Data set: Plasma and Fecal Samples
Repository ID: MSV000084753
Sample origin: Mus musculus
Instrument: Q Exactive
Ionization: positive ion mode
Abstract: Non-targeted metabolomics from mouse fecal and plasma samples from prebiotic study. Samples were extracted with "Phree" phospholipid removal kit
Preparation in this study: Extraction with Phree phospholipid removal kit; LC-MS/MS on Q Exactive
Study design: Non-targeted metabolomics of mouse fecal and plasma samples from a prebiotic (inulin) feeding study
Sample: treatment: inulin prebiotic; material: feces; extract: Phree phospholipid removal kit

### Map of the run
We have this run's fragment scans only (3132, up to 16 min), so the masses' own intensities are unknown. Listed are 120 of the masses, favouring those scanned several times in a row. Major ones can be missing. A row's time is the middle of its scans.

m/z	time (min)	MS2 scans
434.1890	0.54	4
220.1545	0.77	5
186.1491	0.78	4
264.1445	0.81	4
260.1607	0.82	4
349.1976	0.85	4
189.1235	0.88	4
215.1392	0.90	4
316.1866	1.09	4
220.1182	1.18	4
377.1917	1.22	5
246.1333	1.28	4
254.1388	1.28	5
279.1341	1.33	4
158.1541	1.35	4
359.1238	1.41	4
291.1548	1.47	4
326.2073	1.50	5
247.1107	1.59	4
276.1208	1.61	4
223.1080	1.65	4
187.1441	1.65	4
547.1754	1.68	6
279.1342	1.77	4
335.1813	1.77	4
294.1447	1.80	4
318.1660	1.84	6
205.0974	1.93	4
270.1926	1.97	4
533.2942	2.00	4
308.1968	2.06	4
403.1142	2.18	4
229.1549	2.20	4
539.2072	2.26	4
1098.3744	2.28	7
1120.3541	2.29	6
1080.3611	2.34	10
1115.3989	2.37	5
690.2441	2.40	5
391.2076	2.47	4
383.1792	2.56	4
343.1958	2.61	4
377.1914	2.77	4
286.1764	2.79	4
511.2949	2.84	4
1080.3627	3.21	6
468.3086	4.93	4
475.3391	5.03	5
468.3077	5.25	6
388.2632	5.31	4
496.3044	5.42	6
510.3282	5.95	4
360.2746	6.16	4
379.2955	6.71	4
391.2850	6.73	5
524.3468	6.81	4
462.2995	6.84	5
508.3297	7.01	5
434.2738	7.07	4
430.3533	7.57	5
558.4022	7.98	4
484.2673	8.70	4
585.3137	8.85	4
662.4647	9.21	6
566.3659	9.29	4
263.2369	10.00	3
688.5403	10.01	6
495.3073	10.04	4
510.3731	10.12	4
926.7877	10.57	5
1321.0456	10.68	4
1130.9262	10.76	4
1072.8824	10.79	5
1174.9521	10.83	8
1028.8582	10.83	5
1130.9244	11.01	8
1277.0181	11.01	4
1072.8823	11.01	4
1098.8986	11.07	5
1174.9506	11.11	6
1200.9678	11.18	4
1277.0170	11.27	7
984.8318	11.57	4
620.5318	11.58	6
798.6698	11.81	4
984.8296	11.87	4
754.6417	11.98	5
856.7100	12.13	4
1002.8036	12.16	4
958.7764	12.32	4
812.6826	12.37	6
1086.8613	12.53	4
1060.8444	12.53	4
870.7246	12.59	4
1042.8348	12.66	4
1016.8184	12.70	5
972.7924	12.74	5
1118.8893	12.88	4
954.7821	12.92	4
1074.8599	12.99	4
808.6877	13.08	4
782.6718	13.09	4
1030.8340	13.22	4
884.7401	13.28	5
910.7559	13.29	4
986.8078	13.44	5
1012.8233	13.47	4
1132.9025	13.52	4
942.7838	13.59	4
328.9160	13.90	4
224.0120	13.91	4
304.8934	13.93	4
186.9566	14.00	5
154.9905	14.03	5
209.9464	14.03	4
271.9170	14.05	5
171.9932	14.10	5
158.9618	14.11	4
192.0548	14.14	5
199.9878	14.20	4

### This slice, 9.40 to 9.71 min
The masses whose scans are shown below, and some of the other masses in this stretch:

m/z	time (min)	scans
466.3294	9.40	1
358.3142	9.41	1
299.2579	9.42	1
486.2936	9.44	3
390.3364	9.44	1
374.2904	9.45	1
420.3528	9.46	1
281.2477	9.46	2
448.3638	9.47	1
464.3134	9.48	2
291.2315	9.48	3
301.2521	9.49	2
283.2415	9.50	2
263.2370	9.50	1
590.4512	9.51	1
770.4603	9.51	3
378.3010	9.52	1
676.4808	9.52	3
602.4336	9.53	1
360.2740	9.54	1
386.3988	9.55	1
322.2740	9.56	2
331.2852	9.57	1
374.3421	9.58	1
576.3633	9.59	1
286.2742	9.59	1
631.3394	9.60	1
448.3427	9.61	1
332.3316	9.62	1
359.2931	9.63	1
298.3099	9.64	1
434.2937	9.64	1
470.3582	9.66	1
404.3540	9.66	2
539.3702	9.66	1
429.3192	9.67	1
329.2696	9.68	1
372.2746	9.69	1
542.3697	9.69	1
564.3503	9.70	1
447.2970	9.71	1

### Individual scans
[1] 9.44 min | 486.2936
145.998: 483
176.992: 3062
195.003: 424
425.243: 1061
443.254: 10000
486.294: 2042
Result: [M+Na]+ of LPE O-18:2, C23H46NO6P. Estimated probability 0.90.
Peak formulas, by exact mass:
145.998 C2H6NNaO3P+
176.992 C3H7NaO5P+
195.003 C3H9NaO6P+
425.243 C21H39NaO5P+ (loss of C2H7NO)
443.254 C21H41NaO6P+ (loss of C2H5N)
486.294 C23H46NNaO6P+ precursor

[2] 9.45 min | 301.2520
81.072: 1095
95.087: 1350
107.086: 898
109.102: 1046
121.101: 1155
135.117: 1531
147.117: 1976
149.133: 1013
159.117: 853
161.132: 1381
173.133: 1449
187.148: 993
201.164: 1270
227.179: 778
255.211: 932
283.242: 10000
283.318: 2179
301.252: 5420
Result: Ion formula C21H33O+; adduct and structure open. Estimated probability 1.00. Class: Steroids and steroid derivatives.
Peak formulas, by exact mass:
107.086 C8H11+
109.102 C8H13+
121.101 C9H13+
135.117 C10H15+
147.117 C11H15+
149.133 C11H17+
159.117 C12H15+
161.132 C12H17+
173.133 C13H17+
187.148 C14H19+
201.164 C15H21+
227.179 C17H23+ (loss of C4H10O)
255.211 C19H27+ (loss of C2H6O)
283.242 C21H31+ (loss of H2O)
301.252 C21H33O+ precursor

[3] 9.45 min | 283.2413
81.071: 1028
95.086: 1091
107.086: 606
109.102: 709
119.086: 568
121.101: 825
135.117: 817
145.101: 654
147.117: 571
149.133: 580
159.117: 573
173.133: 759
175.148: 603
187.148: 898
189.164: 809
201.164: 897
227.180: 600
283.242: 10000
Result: Ion formula C21H31+; adduct and structure open. Estimated probability 0.99.
Peak formulas, by exact mass:
81.071 C6H9+
95.086 C7H11+
107.086 C8H11+
109.102 C8H13+
119.086 C9H11+
121.101 C9H13+
135.117 C10H15+
145.101 C11H13+
147.117 C11H15+
149.133 C11H17+
159.117 C12H15+
173.133 C13H17+
175.148 C13H19+
187.148 C14H19+ (loss of C7H12)
189.164 C14H21+ (loss of C7H10)
201.164 C15H21+ (loss of C6H10)
227.180 C17H23+ (loss of C4H8)
283.242 C21H31+ precursor
Ranked candidates for C21H34O2 [M+H-2H2O]+:
C=CC1CCC2C3C(O)CC4CC(O)CCC4(C)C3CCC12C, p=13%
C=CC1CCC2C3CCC4CC(O)CCC4(C)C3CC(O)C12C, p=7%
something else, p=80%

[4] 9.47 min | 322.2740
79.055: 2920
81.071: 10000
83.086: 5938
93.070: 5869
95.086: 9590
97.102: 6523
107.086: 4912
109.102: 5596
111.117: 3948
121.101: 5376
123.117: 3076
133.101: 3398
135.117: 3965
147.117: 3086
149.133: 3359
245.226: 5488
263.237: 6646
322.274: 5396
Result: A weak lead: NAE 18:3, C20H35NO2, [M+H]+. Estimated probability 0.57.
Peak formulas, by exact mass:
79.055 C6H7+
81.071 C6H9+
83.086 C6H11+
93.070 C7H9+
95.086 C7H11+
97.102 C7H13+
107.086 C8H11+
109.102 C8H13+
111.117 C8H15+
121.101 C9H13+
123.117 C9H15+
133.101 C10H13+
135.117 C10H15+
147.117 C11H15+
149.133 C11H17+
245.226 C18H29+ (loss of C2H7NO2)
263.237 C18H31O+ (loss of C2H5NO)
322.274 C20H36NO2+ precursor

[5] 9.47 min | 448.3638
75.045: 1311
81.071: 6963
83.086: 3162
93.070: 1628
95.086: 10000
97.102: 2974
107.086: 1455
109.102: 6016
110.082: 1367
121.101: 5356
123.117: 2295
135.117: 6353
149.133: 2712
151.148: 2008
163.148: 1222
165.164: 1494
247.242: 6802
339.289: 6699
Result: Ion C24H50NO6+, likely [M+NH4]+ of C24H46O6; structure open. Estimated probability 0.85. Class: Glycerolipids.
Peak formulas, by exact mass:
75.045 C3H7O2+
81.071 C6H9+
83.086 C6H11+
93.070 C7H9+
95.086 C7H11+
97.102 C7H13+
107.086 C8H11+
109.102 C8H13+
121.101 C9H13+
123.117 C9H15+
135.117 C10H15+
149.133 C11H17+
151.148 C11H19+
163.148 C12H19+
165.164 C12H21+
339.289 C21H39O3+
Ranked candidates for C24H46O6 [M+NH4]+:
Diglyceryl monooleate, CCCCCCCCC=CCCCCCCCC(=O)OCC(O)COCC(O)CO, p=23%
[2-(2,3-dihydroxypropoxy)-3-hydroxypropyl] octadec-9-enoate, CCCCCCCCC=CCCCCCCCC(=O)OCC(CO)OCC(O)CO, p=9%
CCCCCCCCC=CCCCCCCCC(=O)OC(CO)COCC(O)CO, p=8%
something else, p=60%

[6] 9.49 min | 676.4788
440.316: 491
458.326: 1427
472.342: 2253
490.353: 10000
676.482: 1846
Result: Formula candidates: C39H66NO8+ 0.88. If right, neutral C39H65NO8, [M+H]+. Under C39H66NO8+: peaks explained: 490.353 C29H48NO5+, 472.342 C29H46NO4+, 458.326 C28H44NO4+, 440.316 C28H42NO3+. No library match.

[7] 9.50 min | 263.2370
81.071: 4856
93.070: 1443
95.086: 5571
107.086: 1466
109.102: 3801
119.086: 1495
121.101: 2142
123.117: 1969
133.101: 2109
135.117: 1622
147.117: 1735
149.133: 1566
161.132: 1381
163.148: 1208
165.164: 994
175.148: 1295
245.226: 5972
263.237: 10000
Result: Ion formula C18H31O+; adduct and structure open. Estimated probability 1.00. Class: Fatty Acyls.
Peak formulas, by exact mass:
81.071 C6H9+
93.070 C7H9+
95.086 C7H11+
107.086 C8H11+
109.102 C8H13+
119.086 C9H11+
121.101 C9H13+
123.117 C9H15+
133.101 C10H13+
135.117 C10H15+
147.117 C11H15+
149.133 C11H17+
161.132 C12H17+
163.148 C12H19+
165.164 C12H21+ (loss of C6H10O)
175.148 C13H19+ (loss of C5H12O)
245.226 C18H29+ (loss of H2O)
263.237 C18H31O+ precursor

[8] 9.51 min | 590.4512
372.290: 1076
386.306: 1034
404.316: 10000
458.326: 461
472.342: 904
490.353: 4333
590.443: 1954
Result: Formula candidates: C34H60N3O5+ 0.09. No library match.

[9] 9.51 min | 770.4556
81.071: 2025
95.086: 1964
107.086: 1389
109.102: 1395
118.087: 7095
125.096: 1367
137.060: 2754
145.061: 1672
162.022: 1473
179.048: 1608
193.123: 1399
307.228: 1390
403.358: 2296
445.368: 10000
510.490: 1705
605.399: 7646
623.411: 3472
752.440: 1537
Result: Small ions: 145.061 C5H9N2O3+, 118.087 C5H12NO2+, 109.102 C8H13+, 107.086 C8H11+, 95.086 C7H11+, 81.071 C6H9+. No formula scored well. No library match.

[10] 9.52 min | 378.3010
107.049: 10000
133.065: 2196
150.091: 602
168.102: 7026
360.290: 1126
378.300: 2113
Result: Ion formula C23H40NO3+; adduct and structure open. Estimated probability 1.00. Class: Benzene and substituted derivatives.
Peak formulas, by exact mass:
107.049 C7H7O+
133.065 C9H9O+
150.091 C9H12NO+
168.102 C9H14NO2+
360.290 C23H38NO2+ (loss of H2O)
378.300 C23H40NO3+ precursor

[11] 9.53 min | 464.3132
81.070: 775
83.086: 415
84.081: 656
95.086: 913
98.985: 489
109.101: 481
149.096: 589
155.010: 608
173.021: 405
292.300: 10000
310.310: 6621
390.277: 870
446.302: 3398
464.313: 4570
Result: Appears at about the same time as scan 1, and the two masses fit one molecule, C23H46NO6P, as [M+Na]+ there and [M+H]+ here. That would make the ion C23H47NO6P+.
Peak formulas, by exact mass:
81.070 C6H9+
83.086 C6H11+
84.081 C5H10N+
95.086 C7H11+
98.985 H4O4P+
109.101 C8H13+
149.096 C10H13O+
155.010 C3H8O5P+
173.021 C3H10O6P+
292.300 C20H38N+
310.310 C20H40NO+
390.277 C20H41NO4P+ (loss of C3H6O2)
446.302 C23H45NO5P+ (loss of H2O)
464.313 C23H47NO6P+ precursor
Ranked candidates for C23H46NO6P [M+H]+:
CCCCCC=CCC=CCCCCCCCCNCCOP(=O)(O)OCC(O)CO (in silico), p=13%
something else, p=87%

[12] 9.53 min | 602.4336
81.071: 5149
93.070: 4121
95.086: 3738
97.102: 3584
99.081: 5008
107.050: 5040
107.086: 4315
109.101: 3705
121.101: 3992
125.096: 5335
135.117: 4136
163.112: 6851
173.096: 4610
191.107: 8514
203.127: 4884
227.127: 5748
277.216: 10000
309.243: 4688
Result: Small ions: 163.112 C11H15O+, 135.117 C10H15+, 125.096 C8H13O+, 121.101 C9H13+, 109.101 C8H13+, 107.086 C8H11+, 107.050 C7H7O+, 99.081 C6H11O+, 97.102 C7H13+, 95.086 C7H11+, 93.070 C7H9+, 81.071 C6H9+. Formula candidates: C36H61NO4P+ 0.22. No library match.

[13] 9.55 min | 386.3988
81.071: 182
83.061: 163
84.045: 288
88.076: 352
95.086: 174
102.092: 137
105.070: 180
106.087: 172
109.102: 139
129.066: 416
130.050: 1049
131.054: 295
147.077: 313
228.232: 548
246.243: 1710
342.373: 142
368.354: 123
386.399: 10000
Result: Tentative composition C24H52NO2+. Estimated probability 0.53.
Peak formulas, by exact mass:
81.071 C6H9+
88.076 C4H10NO+
95.086 C7H11+
102.092 C5H12NO+
106.087 C4H12NO2+
109.102 C8H13+
228.232 C14H30NO+
246.243 C14H32NO2+
342.373 C22H48NO+ (loss of C2H4O)
386.399 C24H52NO2+ precursor
Ranked candidates for C24H52NO2 [M]+:
didecyl-bis(2-hydroxyethyl)azanium, CCCCCCCCCC[N+](CCO)(CCO)CCCCCCCCCC, p=49%
something else, p=51%

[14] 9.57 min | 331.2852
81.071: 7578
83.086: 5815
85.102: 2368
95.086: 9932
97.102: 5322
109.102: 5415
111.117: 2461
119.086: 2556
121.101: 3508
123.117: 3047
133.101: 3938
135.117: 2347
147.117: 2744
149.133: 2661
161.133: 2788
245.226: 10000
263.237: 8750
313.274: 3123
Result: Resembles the [M+H]+ spectrum of Neodihydroprotolichesterinic acid (CC1C(=O)OC(CCCCCCCCCC(C)(C)C)C1C(=O)O, m/z 327.2530); the precursor differs by +H4. (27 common, 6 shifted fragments) Likely C19H38O4, observed as [M+H]+. Treat the relationship as a lead only.
Peak formulas, by exact mass:
81.071 C6H9+
83.086 C6H11+
85.102 C6H13+
95.086 C7H11+
97.102 C7H13+
109.102 C8H13+
111.117 C8H15+
119.086 C9H11+
121.101 C9H13+
123.117 C9H15+
133.101 C10H13+
135.117 C10H15+
147.117 C11H15+
161.133 C12H17+
245.226 C18H29+
263.237 C18H31O+
313.274 C19H37O3+ (loss of H2O)

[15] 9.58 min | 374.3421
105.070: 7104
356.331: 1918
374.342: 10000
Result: Ion C25H44NO+, likely [M+H]+ of C25H43NO; structure open. Estimated probability 0.94. Class: Fatty Acyls.
Peak formulas, by exact mass:
105.070 C8H9+
356.331 C25H42N+ (loss of H2O)
374.342 C25H44NO+ precursor

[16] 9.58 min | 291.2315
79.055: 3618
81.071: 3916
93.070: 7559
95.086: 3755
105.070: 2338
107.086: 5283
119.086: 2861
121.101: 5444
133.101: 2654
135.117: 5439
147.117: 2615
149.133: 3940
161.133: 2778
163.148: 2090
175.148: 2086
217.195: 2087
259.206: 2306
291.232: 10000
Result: Ion formula C19H31O2+; adduct and structure open. Estimated probability 1.00. Class: Fatty Acyls.
Peak formulas, by exact mass:
79.055 C6H7+
81.071 C6H9+
93.070 C7H9+
95.086 C7H11+
105.070 C8H9+
107.086 C8H11+
119.086 C9H11+
121.101 C9H13+
133.101 C10H13+
135.117 C10H15+
147.117 C11H15+
149.133 C11H17+
161.133 C12H17+
163.148 C12H19+
175.148 C13H19+
217.195 C16H25+ (loss of C3H6O2)
259.206 C18H27O+ (loss of CH4O)
291.232 C19H31O2+ precursor

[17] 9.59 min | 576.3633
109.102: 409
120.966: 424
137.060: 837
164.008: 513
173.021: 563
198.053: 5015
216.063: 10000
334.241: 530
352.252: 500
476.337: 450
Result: Formula candidates: C27H56NNaO8P+ 0.25. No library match.

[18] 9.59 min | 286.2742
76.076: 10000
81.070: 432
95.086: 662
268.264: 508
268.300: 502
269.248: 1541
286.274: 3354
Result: Tentatively N-(2-hydroxypropyl)tetradecanamide, CCCCCCCCCCCCCC(=O)NCC(C)O or a related isomer (C17H35NO2, [M+H]+). Estimated probability 0.63. Class: Fatty Acyls.
Peak formulas, by exact mass:
76.076 C3H10NO+
81.070 C6H9+
95.086 C7H11+
268.264 C17H34NO+ (loss of H2O)
269.248 C17H33O2+ (loss of NH3)
286.274 C17H36NO2+ precursor

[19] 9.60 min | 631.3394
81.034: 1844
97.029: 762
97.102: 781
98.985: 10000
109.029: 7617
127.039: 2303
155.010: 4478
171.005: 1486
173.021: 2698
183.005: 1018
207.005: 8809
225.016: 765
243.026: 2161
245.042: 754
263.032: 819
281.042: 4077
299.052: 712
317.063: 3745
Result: Small ions: 127.039 C6H7O3+, 109.029 C6H5O2+, 97.102 C7H13+, 97.029 C5H5O2+, 81.034 C5H5O+. Formula candidates: C32H52N2NaO7S+ 0.11. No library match.

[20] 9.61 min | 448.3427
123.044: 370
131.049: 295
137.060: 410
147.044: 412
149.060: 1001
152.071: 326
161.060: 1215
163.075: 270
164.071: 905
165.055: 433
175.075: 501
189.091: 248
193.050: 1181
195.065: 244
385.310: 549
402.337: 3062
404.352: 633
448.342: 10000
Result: Ion formula C27H46NO4+; adduct and structure open. Estimated probability 0.99.
Peak formulas, by exact mass:
123.044 C7H7O2+
131.049 C9H7O+
137.060 C8H9O2+
147.044 C9H7O2+
149.060 C9H9O2+
152.071 C8H10NO2+
161.060 C10H9O2+
163.075 C10H11O2+
164.071 C9H10NO2+
165.055 C9H9O3+
175.075 C11H11O2+
189.091 C12H13O2+
193.050 C10H9O4+
195.065 C10H11O4+
385.310 C26H41O2+ (loss of CH5NO2)
402.337 C26H44NO2+ (loss of CH2O2)
404.352 C26H46NO2+ (loss of CO2)
448.342 C27H46NO4+ precursor

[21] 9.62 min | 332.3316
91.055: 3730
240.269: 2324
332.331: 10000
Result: [M]+ of C23H42N: Benzyl-dimethyl-tetradecylammonium, CCCCCCCCCCCCCC[N+](C)(C)Cc1ccccc1, or an isomer much like it. Estimated probability 0.97. Class: Benzene and substituted derivatives.
Peak formulas, by exact mass:
91.055 C7H7+
240.269 C16H34N+ (loss of C7H8)
332.331 C23H42N+ precursor

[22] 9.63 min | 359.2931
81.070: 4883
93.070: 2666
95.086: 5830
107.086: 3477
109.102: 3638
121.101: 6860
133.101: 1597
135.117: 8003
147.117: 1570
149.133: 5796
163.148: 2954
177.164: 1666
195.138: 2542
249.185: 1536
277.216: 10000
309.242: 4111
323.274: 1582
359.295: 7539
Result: [M+H-H2O]+ of C24H40O3; best candidate, uncertain: Lithocholic acid, CC(CCC(=O)O)C1CCC2C3CCC4CC(O)CCC4(C)C3CCC12C. Estimated probability 0.59. Class: Steroids and steroid derivatives.
Peak formulas, by exact mass:
81.070 C6H9+
93.070 C7H9+
95.086 C7H11+
107.086 C8H11+
109.102 C8H13+
121.101 C9H13+
133.101 C10H13+
135.117 C10H15+
147.117 C11H15+
149.133 C11H17+
163.148 C12H19+
177.164 C13H21+
195.138 C12H19O2+
249.185 C16H25O2+
277.216 C18H29O2+ (loss of C6H10)
323.274 C24H35+ (loss of 2 H2O)
359.295 C24H39O2+ precursor
Ranked candidates for C24H40O3 [M+H-H2O]+:
Lithocholic acid, CC(CCC(=O)O)C1CCC2C3CCC4CC(O)CCC4(C)C3CCC12C, p=59%
CC(CCC(=O)O)C1CCC2C3CCC4CCCC(O)C4(C)C3CCC12C, p=4%
7alpha-Hydroxy-5beta-cholan-24-oic Acid, CC(CCC(=O)O)C1CCC2C3C(O)CC4CCCCC4(C)C3CCC12C, p=3%
something else, p=34%

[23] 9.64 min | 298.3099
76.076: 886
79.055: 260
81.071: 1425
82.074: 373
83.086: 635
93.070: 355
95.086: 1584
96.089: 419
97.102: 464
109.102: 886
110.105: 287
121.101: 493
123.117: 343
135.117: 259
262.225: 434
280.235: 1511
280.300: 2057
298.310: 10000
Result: Tentative composition C19H40NO+. Estimated probability 0.87.
Peak formulas, by exact mass:
76.076 C3H10NO+
79.055 C6H7+
81.071 C6H9+
83.086 C6H11+
93.070 C7H9+
95.086 C7H11+
97.102 C7H13+
109.102 C8H13+
121.101 C9H13+
123.117 C9H15+
135.117 C10H15+
280.300 C19H38N+ (loss of H2O)
298.310 C19H40NO+ precursor

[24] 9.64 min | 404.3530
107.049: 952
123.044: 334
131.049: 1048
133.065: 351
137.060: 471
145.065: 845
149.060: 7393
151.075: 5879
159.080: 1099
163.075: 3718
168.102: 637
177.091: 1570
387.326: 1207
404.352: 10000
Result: Ion formula C26H46NO2+; adduct and structure open. Estimated probability 1.00. Class: Carboxylic acids and derivatives.
Peak formulas, by exact mass:
107.049 C7H7O+
123.044 C7H7O2+
131.049 C9H7O+
133.065 C9H9O+
137.060 C8H9O2+
145.065 C10H9O+
149.060 C9H9O2+
151.075 C9H11O2+
159.080 C11H11O+
163.075 C10H11O2+
168.102 C9H14NO2+
177.091 C11H13O2+
387.326 C26H43O2+ (loss of NH3)
404.352 C26H46NO2+ precursor

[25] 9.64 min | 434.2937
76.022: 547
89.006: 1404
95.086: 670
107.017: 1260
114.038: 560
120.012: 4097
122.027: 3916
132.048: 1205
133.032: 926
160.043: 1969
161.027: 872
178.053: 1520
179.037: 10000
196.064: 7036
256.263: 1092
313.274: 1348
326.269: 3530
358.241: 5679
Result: Tentatively CCCCCCCCCCCCCCCC(=O)NC(CSCC(O)CO)C(=O)O or a related isomer (C22H43NO5S, [M+H]+). Estimated probability 0.51. Class: Carboxylic acids and derivatives.
Peak formulas, by exact mass:
76.022 C2H6NS+
89.006 C3H5OS+
95.086 C7H11+
107.017 C3H7O2S+
114.038 C5H8NS+
120.012 C3H6NO2S+
122.027 C3H8NO2S+
132.048 C5H10NOS+
133.032 C5H9O2S+
160.043 C6H10NO2S+
161.027 C6H9O3S+
178.053 C6H12NO3S+
179.037 C6H11O4S+
196.064 C6H14NO4S+
256.263 C16H34NO+
313.274 C19H37O3+
326.269 C19H36NO3+
358.241 C19H36NO3S+ (loss of C3H8O2)

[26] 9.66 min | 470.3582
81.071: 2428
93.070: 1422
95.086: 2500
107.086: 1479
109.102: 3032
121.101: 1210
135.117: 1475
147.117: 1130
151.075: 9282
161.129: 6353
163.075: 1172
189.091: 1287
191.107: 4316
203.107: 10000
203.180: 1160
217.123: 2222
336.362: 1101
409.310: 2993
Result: Small ions: 161.129 C7H17N2O2+, 147.117 C11H15+, 135.117 C10H15+, 121.101 C9H13+, 109.102 C8H13+, 107.086 C8H11+, 95.086 C7H11+, 93.070 C7H9+, 81.071 C6H9+. Formula candidates: C25H48N3O5+ 0.36. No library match.

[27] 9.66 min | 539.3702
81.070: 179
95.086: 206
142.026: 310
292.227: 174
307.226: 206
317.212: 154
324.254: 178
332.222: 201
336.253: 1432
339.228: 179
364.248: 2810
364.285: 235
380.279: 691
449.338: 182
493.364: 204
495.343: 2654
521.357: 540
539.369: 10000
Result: Formula candidates: C29H51N2O7+ 0.74. If right, neutral C29H50N2O7, [M+H]+. Under C29H51N2O7+: peaks explained: 521.357 C29H49N2O6+, 495.343 C27H47N2O6+, 493.364 C28H49N2O5+, 449.338 C26H45N2O4+, 380.279 C22H38NO4+, 364.285 C22H38NO3+, 364.248 C21H34NO4+, 339.228 C18H31N2O4+, 336.253 C20H34NO3+, 332.222 C20H30NO3+, 324.254 C19H34NO3+, 317.212 C20H29O3+, 307.226 C19H31O3+, 292.227 C18H30NO2+, 95.086 C7H11+, 81.070 C6H9+. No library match.

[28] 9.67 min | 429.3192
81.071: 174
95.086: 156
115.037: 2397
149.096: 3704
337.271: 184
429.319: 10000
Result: Ion C22H46NaO6+, likely [M+Na]+ of C22H46O6; structure open. Estimated probability 0.74.
Peak formulas, by exact mass:
81.071 C6H9+
95.086 C7H11+
115.037 C3H8NaO3+
149.096 C10H13O+
337.271 C19H38NaO3+ (loss of C3H8O3)
429.319 C22H46NaO6+ precursor

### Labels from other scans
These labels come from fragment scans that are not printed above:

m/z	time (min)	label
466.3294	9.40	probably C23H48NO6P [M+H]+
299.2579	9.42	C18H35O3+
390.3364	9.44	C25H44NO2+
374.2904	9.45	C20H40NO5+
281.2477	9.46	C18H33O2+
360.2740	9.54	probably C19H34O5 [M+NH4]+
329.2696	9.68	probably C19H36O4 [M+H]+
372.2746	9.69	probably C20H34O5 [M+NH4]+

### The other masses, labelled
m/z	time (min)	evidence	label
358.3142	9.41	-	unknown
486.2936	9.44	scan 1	LPE O-18:2, C23H46NO6P [M+Na]+
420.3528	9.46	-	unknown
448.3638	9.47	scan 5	probably C24H46O6 [M+NH4]+
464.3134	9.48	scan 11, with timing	probably [M+H]+ of the molecule that gives 486.2936 (LPE O-18:2)
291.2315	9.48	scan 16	C19H31O2+
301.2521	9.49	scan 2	C21H33O+
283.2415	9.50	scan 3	C21H31+
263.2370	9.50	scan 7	C18H31O+
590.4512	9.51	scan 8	unknown
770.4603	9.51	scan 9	unknown
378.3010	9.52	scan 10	C23H40NO3+
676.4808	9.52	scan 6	unknown
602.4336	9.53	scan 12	unknown
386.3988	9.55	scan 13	tentatively C24H52NO2+
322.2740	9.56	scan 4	tentatively NAE 18:3, C20H35NO2 [M+H]+
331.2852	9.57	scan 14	probably C19H38O4 [M+H]+
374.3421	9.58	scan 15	probably C25H43NO [M+H]+
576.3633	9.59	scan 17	unknown
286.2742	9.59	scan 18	tentatively N-(2-hydroxypropyl)tetradecanamide or an isomer, C17H35NO2 [M+H]+, usually a lab contaminant
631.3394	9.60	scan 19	unknown
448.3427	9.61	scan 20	C27H46NO4+
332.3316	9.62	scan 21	Benzyl-dimethyl-tetradecylammonium or an isomer, C23H42N [M]+, usually a lab contaminant
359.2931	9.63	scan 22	tentatively Lithocholic acid, C24H40O3 [M+H-H2O]+
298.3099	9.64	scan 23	tentatively C19H40NO+
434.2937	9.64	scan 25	tentatively CCCCCCCCCCCCCCCC(=O)NC(CSCC(O)CO)C(=O)O or an isomer, C22H43NO5S [M+H]+
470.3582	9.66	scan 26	unknown
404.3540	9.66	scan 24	C26H46NO2+
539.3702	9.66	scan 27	unknown
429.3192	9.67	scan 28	probably C22H46O6 [M+Na]+
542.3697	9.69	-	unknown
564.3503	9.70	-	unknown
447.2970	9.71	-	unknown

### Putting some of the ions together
- At 9.44 min, 2 masses probably come from one molecule, LPE O-18:2 (C23H46NO6P): 486.2936 [M+Na]+ and 464.3134 [M+H]+.